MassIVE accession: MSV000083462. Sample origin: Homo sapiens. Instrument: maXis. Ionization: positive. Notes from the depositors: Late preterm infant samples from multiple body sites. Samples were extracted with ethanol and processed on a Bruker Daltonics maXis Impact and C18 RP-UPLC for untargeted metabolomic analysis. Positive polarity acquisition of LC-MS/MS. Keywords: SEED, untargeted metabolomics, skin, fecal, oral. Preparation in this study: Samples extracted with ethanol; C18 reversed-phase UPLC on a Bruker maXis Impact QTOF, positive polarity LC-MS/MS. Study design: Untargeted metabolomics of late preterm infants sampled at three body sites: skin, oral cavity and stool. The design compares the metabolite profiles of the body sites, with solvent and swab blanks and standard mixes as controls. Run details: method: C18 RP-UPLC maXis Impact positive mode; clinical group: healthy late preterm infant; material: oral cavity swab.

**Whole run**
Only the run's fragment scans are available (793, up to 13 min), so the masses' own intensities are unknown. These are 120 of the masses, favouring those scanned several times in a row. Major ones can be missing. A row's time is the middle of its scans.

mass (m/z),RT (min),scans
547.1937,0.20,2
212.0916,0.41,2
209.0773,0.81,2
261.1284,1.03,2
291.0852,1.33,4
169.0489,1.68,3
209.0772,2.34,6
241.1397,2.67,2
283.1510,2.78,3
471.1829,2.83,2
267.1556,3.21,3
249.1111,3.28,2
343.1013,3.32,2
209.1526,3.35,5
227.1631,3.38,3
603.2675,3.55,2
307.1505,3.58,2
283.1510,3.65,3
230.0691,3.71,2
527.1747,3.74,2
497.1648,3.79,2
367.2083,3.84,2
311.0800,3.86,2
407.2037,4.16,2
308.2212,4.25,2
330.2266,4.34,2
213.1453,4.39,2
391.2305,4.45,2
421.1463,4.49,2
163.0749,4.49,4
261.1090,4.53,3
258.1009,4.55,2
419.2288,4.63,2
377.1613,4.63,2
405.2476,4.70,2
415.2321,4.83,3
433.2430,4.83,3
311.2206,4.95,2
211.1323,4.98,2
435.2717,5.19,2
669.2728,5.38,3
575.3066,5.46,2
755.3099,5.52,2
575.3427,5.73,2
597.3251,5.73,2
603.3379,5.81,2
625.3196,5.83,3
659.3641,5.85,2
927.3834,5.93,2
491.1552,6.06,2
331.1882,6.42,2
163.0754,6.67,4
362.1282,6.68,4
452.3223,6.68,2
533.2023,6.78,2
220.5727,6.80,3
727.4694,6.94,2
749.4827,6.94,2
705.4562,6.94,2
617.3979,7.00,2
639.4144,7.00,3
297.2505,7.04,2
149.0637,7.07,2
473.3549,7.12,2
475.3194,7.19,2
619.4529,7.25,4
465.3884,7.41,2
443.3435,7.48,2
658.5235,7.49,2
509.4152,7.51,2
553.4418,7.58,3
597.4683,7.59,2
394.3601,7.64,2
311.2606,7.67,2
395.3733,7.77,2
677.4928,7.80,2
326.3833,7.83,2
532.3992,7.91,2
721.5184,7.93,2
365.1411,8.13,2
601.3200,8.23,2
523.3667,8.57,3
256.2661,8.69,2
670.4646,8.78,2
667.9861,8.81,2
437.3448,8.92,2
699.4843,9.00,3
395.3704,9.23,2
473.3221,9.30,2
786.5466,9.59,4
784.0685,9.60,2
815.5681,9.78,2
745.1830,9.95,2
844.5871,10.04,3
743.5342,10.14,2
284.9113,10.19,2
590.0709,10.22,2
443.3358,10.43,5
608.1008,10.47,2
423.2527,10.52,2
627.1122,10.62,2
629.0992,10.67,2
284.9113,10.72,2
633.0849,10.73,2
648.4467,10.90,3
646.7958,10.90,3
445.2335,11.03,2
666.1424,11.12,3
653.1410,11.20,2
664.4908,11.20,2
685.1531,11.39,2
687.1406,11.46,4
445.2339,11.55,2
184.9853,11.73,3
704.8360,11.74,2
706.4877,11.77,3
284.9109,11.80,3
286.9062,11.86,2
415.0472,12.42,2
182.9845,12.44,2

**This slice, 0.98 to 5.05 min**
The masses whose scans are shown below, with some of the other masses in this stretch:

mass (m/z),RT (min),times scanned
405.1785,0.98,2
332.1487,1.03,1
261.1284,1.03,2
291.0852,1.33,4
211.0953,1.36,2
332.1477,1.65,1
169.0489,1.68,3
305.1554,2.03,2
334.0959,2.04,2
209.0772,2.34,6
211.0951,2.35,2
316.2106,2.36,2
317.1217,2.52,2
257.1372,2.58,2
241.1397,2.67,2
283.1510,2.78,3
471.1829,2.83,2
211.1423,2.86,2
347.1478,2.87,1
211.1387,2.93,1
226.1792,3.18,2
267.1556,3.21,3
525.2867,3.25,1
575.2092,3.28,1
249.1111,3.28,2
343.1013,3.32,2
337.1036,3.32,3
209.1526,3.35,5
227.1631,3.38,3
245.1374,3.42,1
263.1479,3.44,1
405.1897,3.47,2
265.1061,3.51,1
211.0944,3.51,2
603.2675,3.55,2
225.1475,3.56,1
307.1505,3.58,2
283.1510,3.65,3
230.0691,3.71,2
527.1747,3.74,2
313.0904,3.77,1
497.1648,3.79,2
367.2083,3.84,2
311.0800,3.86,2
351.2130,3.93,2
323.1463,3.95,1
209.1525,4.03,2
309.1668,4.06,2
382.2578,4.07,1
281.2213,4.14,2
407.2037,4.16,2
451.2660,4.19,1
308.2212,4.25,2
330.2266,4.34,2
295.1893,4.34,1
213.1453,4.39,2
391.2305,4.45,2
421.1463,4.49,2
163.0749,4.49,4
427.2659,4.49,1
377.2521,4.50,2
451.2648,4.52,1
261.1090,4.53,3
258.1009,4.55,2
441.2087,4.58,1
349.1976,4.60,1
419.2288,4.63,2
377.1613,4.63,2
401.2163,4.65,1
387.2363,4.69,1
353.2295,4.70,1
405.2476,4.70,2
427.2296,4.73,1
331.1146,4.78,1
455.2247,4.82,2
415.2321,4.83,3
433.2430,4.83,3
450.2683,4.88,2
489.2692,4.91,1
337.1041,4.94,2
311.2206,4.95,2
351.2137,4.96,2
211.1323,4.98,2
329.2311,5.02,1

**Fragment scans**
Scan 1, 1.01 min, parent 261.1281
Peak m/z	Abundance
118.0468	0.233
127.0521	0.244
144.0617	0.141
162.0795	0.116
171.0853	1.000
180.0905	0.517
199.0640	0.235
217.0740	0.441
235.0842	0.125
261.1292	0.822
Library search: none. Formula candidates: C11H21N2O3S+, score 0.10.

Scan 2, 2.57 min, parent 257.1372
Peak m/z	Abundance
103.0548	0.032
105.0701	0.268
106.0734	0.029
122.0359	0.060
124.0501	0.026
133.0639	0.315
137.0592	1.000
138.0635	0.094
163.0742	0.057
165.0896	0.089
Tentatively 2-[4-(3-Hydroxypropyl)-2-methoxyphenoxy]-1,3-propanediol, COc1cc(CCCO)ccc1OC(CO)CO (C13H20O5, [M+H]+). (p = 0.62).
Fragment ions: 105.0701 = C8H9+ (loss of C5H12O5) | 133.0639 = C9H9O+ | 137.0592 = C8H9O2+ (loss of C5H12O3) | 163.0742 = C10H11O2+ | 165.0896 = C10H13O2+ (loss of C3H8O3)
Structure candidates for C13H20O5 [M+H]+, most likely first: 2-[4-(3-Hydroxypropyl)-2-methoxyphenoxy]-1,3-propanediol, COc1cc(CCCO)ccc1OC(CO)CO 0.62 | not listed 0.38

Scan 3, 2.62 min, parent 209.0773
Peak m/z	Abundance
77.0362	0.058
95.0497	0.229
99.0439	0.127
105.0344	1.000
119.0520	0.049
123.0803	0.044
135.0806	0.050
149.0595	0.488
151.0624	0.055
Ion C9H14NaO4+, likely [M+Na]+ of C9H14O4; structure open. This ion alone may not settle the call. (p = 0.88).
Fragment ions: 95.0497 = C6H7O+ (loss of C3H7NaO3) | 99.0439 = C5H7O2+ (loss of C4H7NaO2) | 105.0344 = C7H5O+ | 123.0803 = C8H11O+ (loss of CH3NaO3) | 135.0806 = C9H11O+ | 149.0595 = C9H9O2+

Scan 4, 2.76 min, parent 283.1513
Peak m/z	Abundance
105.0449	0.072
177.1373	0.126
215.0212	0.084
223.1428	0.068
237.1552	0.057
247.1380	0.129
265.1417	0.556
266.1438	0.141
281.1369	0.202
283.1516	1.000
Ion formula probably C15H23O5+. A better scan would help confirm this.

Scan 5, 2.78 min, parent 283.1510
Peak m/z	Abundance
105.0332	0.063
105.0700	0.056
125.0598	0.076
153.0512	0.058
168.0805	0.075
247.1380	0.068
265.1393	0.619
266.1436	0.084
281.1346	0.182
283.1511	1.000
Ion formula probably C15H23O5+. A better scan would help confirm this.

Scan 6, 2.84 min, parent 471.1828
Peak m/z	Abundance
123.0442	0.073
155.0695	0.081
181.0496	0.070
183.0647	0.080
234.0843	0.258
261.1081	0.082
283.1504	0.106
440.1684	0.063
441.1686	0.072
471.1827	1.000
Ion C20H32NaO11+, likely [M+Na]+ of C20H32O11; structure open. A better scan would help confirm this. (p = 0.87).
Fragment ions: 123.0442 = C7H7O2+ | 155.0695 = C8H11O3+ | 181.0496 = C9H9O4+ | 183.0647 = C9H11O4+ | 261.1081 = C13H18NaO4+ | 441.1686 = C19H30NaO10+ (loss of CH2O) | 471.1827 = C20H32NaO11+ precursor
Structure candidates for C20H32O11 [M+Na]+, most likely first: COc1cc(OC(CO)COC2OC(CO)C(O)C(O)C2O)c(OC)cc1CCCO 0.25 | COc1cc(CCCO)cc(OC)c1OC(CO)COC1OC(CO)C(O)C(O)C1O (in silico) 0.11 | not listed 0.64

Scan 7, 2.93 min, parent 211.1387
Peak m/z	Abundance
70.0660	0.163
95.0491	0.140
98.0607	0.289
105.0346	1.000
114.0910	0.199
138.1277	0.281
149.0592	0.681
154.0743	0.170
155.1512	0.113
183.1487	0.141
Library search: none. No formula scored well.

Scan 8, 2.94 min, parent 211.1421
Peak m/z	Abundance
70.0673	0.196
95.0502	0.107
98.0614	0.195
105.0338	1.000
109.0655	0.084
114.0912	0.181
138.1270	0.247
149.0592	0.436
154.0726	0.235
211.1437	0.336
Ion formula probably C11H19N2O2+. (p = 0.75).
Fragment ions: 95.0502 = C6H7O+ (loss of C5H12N2O) | 98.0614 = C5H8NO+ (loss of C6H11NO) | 105.0338 = C7H5O+ | 109.0655 = C7H9O+ (loss of C4H10N2O) | 114.0912 = C6H12NO+ (loss of C5H7NO) | 138.1270 = C9H16N+ (loss of C2H3NO2) | 211.1437 = C11H19N2O2+ precursor

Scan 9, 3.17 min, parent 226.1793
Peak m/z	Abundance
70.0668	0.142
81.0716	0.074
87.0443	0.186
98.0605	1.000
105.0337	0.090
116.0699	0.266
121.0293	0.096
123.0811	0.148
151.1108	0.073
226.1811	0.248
Ion C13H24NO2+, likely [M+H]+ of C13H23NO2; structure open. (p = 0.77).
Fragment ions: 87.0443 = C4H7O2+ (loss of C9H17N) | 98.0605 = C5H8NO+ (loss of C8H16O) | 105.0337 = C7H5O+ | 116.0699 = C5H10NO2+ (loss of C8H14) | 123.0811 = C8H11O+ (loss of C5H13NO) | 151.1108 = C10H15O+ (loss of C3H9NO) | 226.1811 = C13H24NO2+ precursor
Structure candidates for C13H23NO2 [M+H]+, most likely first: CC(C)(C)C1=CCN(CCCC(=O)O)CC1 (in silico) 0.11 | not listed 0.89

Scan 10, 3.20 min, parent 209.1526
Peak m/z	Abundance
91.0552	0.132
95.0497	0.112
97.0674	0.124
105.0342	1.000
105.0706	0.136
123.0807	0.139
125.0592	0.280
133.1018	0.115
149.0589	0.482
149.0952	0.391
Ion formula probably C13H21O2+. (p = 0.63).
Fragment ions: 91.0552 = C7H7+ (loss of C6H14O2) | 95.0497 = C6H7O+ (loss of C7H14O) | 105.0342 = C7H5O+ | 105.0706 = C8H9+ (loss of C5H12O2) | 123.0807 = C8H11O+ (loss of C5H10O) | 125.0592 = C7H9O2+ (loss of C6H12) | 133.1018 = C10H13+ (loss of C3H8O2) | 149.0952 = C10H13O+ (loss of C3H8O)

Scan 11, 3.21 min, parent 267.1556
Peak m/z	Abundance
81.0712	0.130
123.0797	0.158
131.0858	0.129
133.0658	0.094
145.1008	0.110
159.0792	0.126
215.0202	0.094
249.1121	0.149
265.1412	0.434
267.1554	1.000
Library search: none. No formula scored well. Fragments with one fitting formula: 81.0712 C6H9+.

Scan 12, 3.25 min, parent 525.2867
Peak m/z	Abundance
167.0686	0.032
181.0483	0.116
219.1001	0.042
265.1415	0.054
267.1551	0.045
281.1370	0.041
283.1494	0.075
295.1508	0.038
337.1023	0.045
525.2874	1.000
Likely undecaethylene glycol, OCCOCCOCCOCCOCCOCCOCCOCCOCCOCCOCCO (C22H46O12, [M+Na]+). This ion alone may not settle the call. (p = 0.77)

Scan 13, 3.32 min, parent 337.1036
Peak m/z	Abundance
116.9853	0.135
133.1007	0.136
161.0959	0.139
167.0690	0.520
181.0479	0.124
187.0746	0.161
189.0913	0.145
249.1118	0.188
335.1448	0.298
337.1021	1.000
Likely Diethylene glycol dibenzoate, O=C(OCCOCCOC(=O)c1ccccc1)c1ccccc1 (C18H18O5, [M+Na]+). A better scan would help confirm this. (p = 0.75).
Fragment ions: 133.1007 = C10H13+ | 161.0959 = C11H13O+ (loss of C7H5NaO4) | 187.0746 = C12H11O2+ (loss of C6H7NaO3) | 189.0913 = C12H13O2+ (loss of C6H5NaO3) | 337.1021 = C18H18NaO5+ precursor
Structure candidates for C18H18O5 [M+Na]+, most likely first: Diethylene glycol dibenzoate, O=C(OCCOCCOC(=O)c1ccccc1)c1ccccc1 0.75 | not listed 0.25

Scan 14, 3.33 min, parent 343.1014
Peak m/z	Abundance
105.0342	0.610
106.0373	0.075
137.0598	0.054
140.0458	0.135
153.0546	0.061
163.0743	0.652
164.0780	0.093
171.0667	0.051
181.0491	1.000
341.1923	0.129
[M+H-H2O]+ of C15H20O10; a weak lead is COc1cc(C(=O)OCC2OC(O)C(O)C(O)C2O)cc(OC)c1O or something close to it. (p = 0.51).
Fragment ions: 105.0342 = C7H5O+ | 137.0598 = C8H9O2+ | 153.0546 = C8H9O3+ (loss of C7H10O6) | 163.0743 = C10H11O2+ (loss of C5H8O7) | 171.0667 = C8H11O4+ (loss of C7H8O5) | 181.0491 = C9H9O4+ (loss of C6H10O5)
Structure candidates for C15H20O10 [M+H-H2O]+, most likely first: COc1cc(C(=O)OCC2OC(O)C(O)C(O)C2O)cc(OC)c1O 0.42 | Benzoic acid + 1O, 2MeO, O-Hex, COc1cc(C(=O)OC2OC(CO)C(O)C(O)C2O)cc(OC)c1O 0.08 | COc1cc(C(=O)OC2C(O)OC(CO)C(O)C2O)cc(OC)c1O 0.03 | COc1cc(C(=O)OC2C(O)C(O)OC(CO)C2O)cc(OC)c1O (in silico) 0.03 | not listed 0.44

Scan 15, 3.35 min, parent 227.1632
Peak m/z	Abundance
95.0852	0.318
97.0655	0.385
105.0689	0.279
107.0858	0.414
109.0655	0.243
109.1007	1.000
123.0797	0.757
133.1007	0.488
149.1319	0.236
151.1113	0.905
Ion C13H23O3+, likely [M+H]+ of C13H22O3; structure open. (p = 0.86).
Fragment ions: 95.0852 = C7H11+ (loss of C6H12O3) | 97.0655 = C6H9O+ (loss of C7H14O2) | 105.0689 = C8H9+ | 107.0858 = C8H11+ (loss of C5H12O3) | 109.0655 = C7H9O+ (loss of C6H14O2) | 109.1007 = C8H13+ (loss of C5H10O3) | 123.0797 = C8H11O+ (loss of C5H12O2) | 133.1007 = C10H13+ | 149.1319 = C11H17+ (loss of C2H6O3) | 151.1113 = C10H15O+ (loss of C3H8O2)
Structure candidates for C13H22O3 [M+H]+, most likely first: 6,6-dimethyl-2,5,10-undecanetrione, CC(=O)CCCC(C)(C)C(=O)CCC(C)=O 0.19 | not listed 0.81

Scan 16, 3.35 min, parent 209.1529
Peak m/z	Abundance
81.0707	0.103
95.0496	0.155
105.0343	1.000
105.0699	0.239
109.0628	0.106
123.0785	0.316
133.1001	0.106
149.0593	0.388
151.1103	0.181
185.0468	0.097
Ion C13H21O2+, likely [M+H]+ of C13H20O2; structure open. (p = 0.74).
Fragment ions: 81.0707 = C6H9+ (loss of C7H12O2) | 95.0496 = C6H7O+ (loss of C7H14O) | 105.0343 = C7H5O+ | 105.0699 = C8H9+ (loss of C5H12O2) | 109.0628 = C7H9O+ (loss of C6H12O) | 123.0785 = C8H11O+ (loss of C5H10O) | 133.1001 = C10H13+ (loss of C3H8O2) | 151.1103 = C10H15O+ (loss of C3H6O)
Structure candidates for C13H20O2 [M+H]+, most likely first: CC(=O)C=CC12OC1(C)CCCC2(C)C 0.08 | hydroxy-beta-ionone, CC(=O)C=CC1=C(C)CC(O)CC1(C)C 0.04 | not listed 0.88

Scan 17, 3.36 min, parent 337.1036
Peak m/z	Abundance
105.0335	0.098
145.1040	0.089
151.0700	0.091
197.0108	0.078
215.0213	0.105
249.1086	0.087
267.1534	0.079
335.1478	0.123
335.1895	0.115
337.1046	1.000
Ion formula probably C18H18NaO5+. A better scan would help confirm this.

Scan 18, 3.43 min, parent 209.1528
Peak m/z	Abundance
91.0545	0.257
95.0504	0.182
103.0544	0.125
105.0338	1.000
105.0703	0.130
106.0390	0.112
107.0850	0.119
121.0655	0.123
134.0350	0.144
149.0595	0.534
Ion formula C13H21O2+; adduct and structure open. A better scan would help confirm this. (p = 0.98).
Fragment ions: 91.0545 = C7H7+ (loss of C6H14O2) | 95.0504 = C6H7O+ (loss of C7H14O) | 103.0544 = C8H7+ | 105.0338 = C7H5O+ | 105.0703 = C8H9+ (loss of C5H12O2) | 107.0850 = C8H11+ (loss of C5H10O2) | 121.0655 = C8H9O+ (loss of C5H12O)

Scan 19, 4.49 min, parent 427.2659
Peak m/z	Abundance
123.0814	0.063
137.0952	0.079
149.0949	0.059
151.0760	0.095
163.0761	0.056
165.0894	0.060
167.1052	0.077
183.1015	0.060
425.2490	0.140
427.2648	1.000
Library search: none. No formula scored well.

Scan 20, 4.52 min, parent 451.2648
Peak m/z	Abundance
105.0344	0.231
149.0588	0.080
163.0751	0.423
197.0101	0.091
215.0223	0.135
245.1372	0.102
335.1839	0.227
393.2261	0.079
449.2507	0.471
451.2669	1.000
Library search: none. Formula candidates: C20H39N2O9+, score 0.41.

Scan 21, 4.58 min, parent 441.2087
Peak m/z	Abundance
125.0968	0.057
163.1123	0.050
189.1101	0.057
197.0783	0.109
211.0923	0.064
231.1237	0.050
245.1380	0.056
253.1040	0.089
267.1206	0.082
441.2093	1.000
Ion formula probably C20H34NaO9+.
Fragment ions: 125.0968 = C8H13O+ | 163.1123 = C11H15O+ | 189.1101 = C9H17O4+ | 211.0923 = C9H16NaO4+ | 231.1237 = C11H19O5+ | 441.2093 = C20H34NaO9+ precursor

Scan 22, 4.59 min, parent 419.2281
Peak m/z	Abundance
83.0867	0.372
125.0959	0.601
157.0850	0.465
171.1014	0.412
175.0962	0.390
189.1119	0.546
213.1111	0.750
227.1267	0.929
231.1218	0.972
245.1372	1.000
Ion formula probably C20H35O9+. This ion alone may not settle the call. (p = 0.66).
Fragment ions: 83.0867 = C6H11+ | 125.0959 = C8H13O+ | 157.0850 = C8H13O3+ | 171.1014 = C9H15O3+ | 175.0962 = C8H15O4+ | 189.1119 = C9H17O4+ | 213.1111 = C11H17O4+ | 227.1267 = C12H19O4+ (loss of C8H16O5) | 231.1218 = C11H19O5+ (loss of C9H16O4) | 245.1372 = C12H21O5+ (loss of C8H14O4)

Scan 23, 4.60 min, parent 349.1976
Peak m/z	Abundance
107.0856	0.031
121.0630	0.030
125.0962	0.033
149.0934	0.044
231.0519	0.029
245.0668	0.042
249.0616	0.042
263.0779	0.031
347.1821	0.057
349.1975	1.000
Ion formula probably C20H29O5+. A better scan would help confirm this.

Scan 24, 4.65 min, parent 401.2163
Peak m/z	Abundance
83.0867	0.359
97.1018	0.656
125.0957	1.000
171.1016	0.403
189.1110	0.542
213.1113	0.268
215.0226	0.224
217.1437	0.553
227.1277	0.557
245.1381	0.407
Ion formula probably C20H33O8+. (p = 0.78).
Fragment ions: 83.0867 = C6H11+ | 97.1018 = C7H13+ | 125.0957 = C8H13O+ | 171.1016 = C9H15O3+ | 189.1110 = C9H17O4+ | 213.1113 = C11H17O4+ (loss of C9H16O4) | 217.1437 = C11H21O4+ (loss of C9H12O4) | 227.1277 = C12H19O4+ (loss of C8H14O4) | 245.1381 = C12H21O5+ (loss of C8H12O3)

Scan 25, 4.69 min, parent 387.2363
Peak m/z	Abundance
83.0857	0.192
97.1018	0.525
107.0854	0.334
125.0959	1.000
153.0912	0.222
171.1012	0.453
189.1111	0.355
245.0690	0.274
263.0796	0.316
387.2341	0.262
Ion formula probably C20H35O7+. (p = 0.56).
Fragment ions: 83.0857 = C6H11+ | 97.1018 = C7H13+ | 107.0854 = C8H11+ | 125.0959 = C8H13O+ | 153.0912 = C9H13O2+ | 171.1012 = C9H15O3+ | 189.1111 = C9H17O4+ (loss of C11H18O3) | 387.2341 = C20H35O7+ precursor

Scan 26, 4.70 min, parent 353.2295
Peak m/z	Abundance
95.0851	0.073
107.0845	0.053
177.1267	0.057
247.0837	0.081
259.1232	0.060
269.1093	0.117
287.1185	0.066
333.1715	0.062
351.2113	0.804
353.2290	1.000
Ion formula probably C20H33O5+. A better scan would help confirm this.

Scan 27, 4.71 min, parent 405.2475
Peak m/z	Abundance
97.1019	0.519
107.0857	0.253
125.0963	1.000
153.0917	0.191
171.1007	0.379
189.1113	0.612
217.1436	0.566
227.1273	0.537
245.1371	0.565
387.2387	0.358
Ion formula probably C20H37O8+.
Fragment ions: 97.1019 = C7H13+ | 107.0857 = C8H11+ | 125.0963 = C8H13O+ | 153.0917 = C9H13O2+ | 171.1007 = C9H15O3+ | 189.1113 = C9H17O4+ | 217.1436 = C11H21O4+ (loss of C9H16O4) | 227.1273 = C12H19O4+ (loss of C8H18O4) | 245.1371 = C12H21O5+ (loss of C8H16O3) | 387.2387 = C20H35O7+ (loss of H2O)

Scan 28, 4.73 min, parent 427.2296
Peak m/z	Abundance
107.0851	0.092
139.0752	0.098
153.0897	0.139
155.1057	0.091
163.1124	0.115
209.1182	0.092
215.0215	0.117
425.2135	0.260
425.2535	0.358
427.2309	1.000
Ion formula C20H36NaO8+; adduct and structure open. (p = 0.98). Likely class: Fatty Acyls. This ion alone may not settle the call.
Fragment ions: 107.0851 = C8H11+ | 139.0752 = C8H11O2+ | 155.1057 = C9H15O2+ | 163.1124 = C11H15O+ | 209.1182 = C12H17O3+ | 427.2309 = C20H36NaO8+ precursor

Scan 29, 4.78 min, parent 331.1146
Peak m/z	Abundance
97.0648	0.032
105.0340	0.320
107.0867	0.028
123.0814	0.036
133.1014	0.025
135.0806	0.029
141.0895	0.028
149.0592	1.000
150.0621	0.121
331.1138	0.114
Ion C16H20NaO6+, likely [M+Na]+ of C16H20O6; structure open. (p = 0.82).
Fragment ions: 105.0340 = C7H5O+ | 149.0592 = C9H9O2+ (loss of C7H11NaO4) | 331.1138 = C16H20NaO6+ precursor
Structure candidates for C16H20O6 [M+Na]+, most likely first: 2-[2-(2-prop-2-enoyloxyethoxy)ethoxy]ethyl benzoate, C=CC(=O)OCCOCCOCCOC(=O)c1ccccc1 0.09 | CCOC(=O)CC1(C2(c3ccccc3)OCCO2)OCCO1 0.08 | not listed 0.83

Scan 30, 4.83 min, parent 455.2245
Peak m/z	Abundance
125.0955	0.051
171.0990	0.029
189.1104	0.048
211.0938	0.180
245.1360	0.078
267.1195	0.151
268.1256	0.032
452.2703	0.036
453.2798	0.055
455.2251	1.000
Ion formula probably C21H36NaO9+.
Fragment ions: 125.0955 = C8H13O+ | 189.1104 = C9H17O4+ | 455.2251 = C21H36NaO9+ precursor

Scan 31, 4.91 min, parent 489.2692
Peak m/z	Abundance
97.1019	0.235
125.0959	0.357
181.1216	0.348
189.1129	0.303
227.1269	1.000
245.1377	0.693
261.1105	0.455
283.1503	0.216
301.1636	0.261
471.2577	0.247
Ion formula probably C24H41O10+. (p = 0.56).
Fragment ions: 97.1019 = C7H13+ | 125.0959 = C8H13O+ | 181.1216 = C11H17O2+ | 189.1129 = C9H17O4+ | 227.1269 = C12H19O4+ | 245.1377 = C12H21O5+ | 261.1105 = C15H17O4+ | 283.1503 = C15H23O5+ | 301.1636 = C15H25O6+ (loss of C9H16O4) | 471.2577 = C24H39O9+ (loss of H2O)

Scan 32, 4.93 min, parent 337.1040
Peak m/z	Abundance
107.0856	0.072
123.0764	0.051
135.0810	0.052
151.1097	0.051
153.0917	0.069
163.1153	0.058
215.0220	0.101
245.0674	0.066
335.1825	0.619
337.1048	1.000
Ion formula probably C18H18NaO5+. A better scan would help confirm this.

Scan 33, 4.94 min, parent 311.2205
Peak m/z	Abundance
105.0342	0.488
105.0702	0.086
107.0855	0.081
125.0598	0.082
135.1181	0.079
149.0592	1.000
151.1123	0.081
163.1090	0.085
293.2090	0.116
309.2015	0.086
Ion C18H31O4+, likely [M+H]+ of C18H30O4; structure open. (p = 0.83).
Fragment ions: 105.0342 = C7H5O+ | 105.0702 = C8H9+ | 107.0855 = C8H11+ | 125.0598 = C7H9O2+ (loss of C11H22O2) | 135.1181 = C10H15+ (loss of C8H16O4) | 149.0592 = C9H9O2+ | 151.1123 = C10H15O+ (loss of C8H16O3) | 293.2090 = C18H29O3+ (loss of H2O)

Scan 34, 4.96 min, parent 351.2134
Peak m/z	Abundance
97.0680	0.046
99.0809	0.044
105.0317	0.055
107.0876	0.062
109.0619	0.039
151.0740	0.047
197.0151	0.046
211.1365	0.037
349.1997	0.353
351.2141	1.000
Ion formula C20H31O5+; adduct and structure open. A better scan would help confirm this.

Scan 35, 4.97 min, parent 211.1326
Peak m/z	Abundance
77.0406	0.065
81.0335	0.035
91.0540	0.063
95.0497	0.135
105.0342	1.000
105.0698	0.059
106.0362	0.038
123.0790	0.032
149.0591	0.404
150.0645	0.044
Ion C12H19O3+, likely [M+H]+ of C12H18O3; structure open. (p = 0.85).
Fragment ions: 91.0540 = C7H7+ (loss of C5H12O3) | 95.0497 = C6H7O+ (loss of C6H12O2) | 105.0342 = C7H5O+ | 105.0698 = C8H9+ (loss of C4H10O3) | 149.0591 = C9H9O2+

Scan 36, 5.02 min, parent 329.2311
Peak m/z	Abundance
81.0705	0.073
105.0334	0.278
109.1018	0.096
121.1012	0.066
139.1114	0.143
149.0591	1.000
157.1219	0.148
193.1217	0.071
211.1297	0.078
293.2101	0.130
Tentatively the lipid FA 18:2;O3 (C18H32O5, [M+H]+). (p = 0.57).
Fragment ions: 81.0705 = C6H9+ | 105.0334 = C7H5O+ | 109.1018 = C8H13+ | 121.1012 = C9H13+ | 139.1114 = C9H15O+ (loss of C9H18O4) | 149.0591 = C9H9O2+ | 157.1219 = C9H17O2+ (loss of C9H16O3) | 211.1297 = C12H19O3+ (loss of C6H14O2) | 293.2101 = C18H29O3+ (loss of 2 H2O)

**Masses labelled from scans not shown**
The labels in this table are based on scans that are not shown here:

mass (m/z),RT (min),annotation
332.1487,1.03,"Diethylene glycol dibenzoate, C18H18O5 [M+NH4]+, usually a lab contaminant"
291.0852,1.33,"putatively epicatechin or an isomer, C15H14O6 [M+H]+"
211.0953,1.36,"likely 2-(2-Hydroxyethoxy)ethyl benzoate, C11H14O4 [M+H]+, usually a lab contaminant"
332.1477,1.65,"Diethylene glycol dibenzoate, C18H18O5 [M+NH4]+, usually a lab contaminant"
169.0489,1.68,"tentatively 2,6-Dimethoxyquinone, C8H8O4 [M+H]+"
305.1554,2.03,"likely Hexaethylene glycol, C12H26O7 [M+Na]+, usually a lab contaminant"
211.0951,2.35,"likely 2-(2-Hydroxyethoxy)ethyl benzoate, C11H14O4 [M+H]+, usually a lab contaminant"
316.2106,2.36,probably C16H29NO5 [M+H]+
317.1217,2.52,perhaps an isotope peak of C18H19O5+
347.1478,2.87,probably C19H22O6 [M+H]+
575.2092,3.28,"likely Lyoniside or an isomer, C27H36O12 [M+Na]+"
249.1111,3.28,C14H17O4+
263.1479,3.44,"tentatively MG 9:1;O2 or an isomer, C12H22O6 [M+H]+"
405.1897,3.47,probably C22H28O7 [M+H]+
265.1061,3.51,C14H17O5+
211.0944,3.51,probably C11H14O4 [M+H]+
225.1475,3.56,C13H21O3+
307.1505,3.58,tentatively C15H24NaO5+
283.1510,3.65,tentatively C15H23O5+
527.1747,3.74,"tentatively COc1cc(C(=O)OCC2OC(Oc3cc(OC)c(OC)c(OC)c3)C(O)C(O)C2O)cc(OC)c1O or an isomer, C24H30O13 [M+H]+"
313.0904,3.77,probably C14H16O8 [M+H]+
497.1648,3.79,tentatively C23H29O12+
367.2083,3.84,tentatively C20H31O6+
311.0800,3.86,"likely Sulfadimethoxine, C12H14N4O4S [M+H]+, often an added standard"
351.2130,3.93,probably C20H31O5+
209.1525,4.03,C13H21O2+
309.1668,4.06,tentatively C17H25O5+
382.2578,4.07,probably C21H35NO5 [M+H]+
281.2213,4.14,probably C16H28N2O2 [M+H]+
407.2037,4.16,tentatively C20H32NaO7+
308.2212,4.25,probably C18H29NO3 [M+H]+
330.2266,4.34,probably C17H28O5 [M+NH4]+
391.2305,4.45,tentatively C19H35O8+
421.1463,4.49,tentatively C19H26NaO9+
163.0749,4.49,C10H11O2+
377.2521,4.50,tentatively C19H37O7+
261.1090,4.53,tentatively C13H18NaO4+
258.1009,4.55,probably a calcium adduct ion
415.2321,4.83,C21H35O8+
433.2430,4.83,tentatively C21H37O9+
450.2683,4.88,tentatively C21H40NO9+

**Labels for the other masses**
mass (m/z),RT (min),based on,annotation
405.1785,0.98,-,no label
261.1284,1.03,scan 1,no label
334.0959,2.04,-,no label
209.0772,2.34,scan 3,probably C9H14O4 [M+Na]+
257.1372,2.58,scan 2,"tentatively 2-[4-(3-Hydroxypropyl)-2-methoxyphenoxy]-1,3-propanediol, C13H20O5 [M+H]+"
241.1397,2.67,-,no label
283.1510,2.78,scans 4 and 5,tentatively C15H23O5+
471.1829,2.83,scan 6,probably C20H32O11 [M+Na]+
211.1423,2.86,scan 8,tentatively C11H19N2O2+
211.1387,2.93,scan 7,no label
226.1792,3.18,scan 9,probably C13H23NO2 [M+H]+
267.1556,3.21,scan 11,no label
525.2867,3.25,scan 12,"likely undecaethylene glycol, C22H46O12 [M+Na]+, usually a lab contaminant"
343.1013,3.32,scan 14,"tentatively COc1cc(C(=O)OCC2OC(O)C(O)C(O)C2O)cc(OC)c1O or an isomer, C15H20O10 [M+H-H2O]+"
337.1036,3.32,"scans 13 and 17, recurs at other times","likely Diethylene glycol dibenzoate, C18H18O5 [M+Na]+, usually a lab contaminant (perhaps background, or a peak's tail)"
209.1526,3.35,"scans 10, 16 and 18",probably C13H20O2 [M+H]+
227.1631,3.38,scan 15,probably C13H22O3 [M+H]+
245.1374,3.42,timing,probably [M+H-H2O]+ of the molecule that gives 263.1479 (tentatively MG 9:1;O2 or an isomer)
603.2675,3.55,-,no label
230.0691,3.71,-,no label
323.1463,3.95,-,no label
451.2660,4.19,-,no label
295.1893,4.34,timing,probably [M+H-H2O]+ of the molecule that gives 330.2266 (C17H28O5)
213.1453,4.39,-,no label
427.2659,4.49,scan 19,no label
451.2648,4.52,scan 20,no label
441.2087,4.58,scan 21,tentatively C20H34NaO9+
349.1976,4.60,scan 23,tentatively C20H29O5+
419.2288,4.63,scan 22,tentatively C20H35O9+
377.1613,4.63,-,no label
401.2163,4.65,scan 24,tentatively C20H33O8+
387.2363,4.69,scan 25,tentatively C20H35O7+
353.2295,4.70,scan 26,tentatively C20H33O5+
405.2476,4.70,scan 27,tentatively C20H37O8+
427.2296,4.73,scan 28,probably C20H36NaO8+
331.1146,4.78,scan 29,probably C16H20O6 [M+Na]+
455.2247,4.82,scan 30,tentatively C21H36NaO9+
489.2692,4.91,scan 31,tentatively C24H41O10+
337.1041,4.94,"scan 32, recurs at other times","tentatively C18H18NaO5+ (perhaps background, or a peak's tail)"
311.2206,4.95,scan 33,probably C18H30O4 [M+H]+
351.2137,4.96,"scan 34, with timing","probably C20H31O5+, though it may just be [M+Na]+ of the molecule that gives 329.2311 (tentatively FA 18:2;O3)"
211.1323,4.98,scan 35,probably C12H18O3 [M+H]+
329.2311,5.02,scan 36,"tentatively FA 18:2;O3, C18H32O5 [M+H]+"

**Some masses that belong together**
- At 3.44 min, 2 masses probably come from one molecule, tentatively MG 9:1;O2 or an isomer (C12H22O6): 263.1479 [M+H]+ and 245.1374 [M+H-H2O]+.
- At 4.34 min, 2 masses probably come from one molecule, C17H28O5: 330.2266 [M+NH4]+ and 295.1893 [M+H-H2O]+.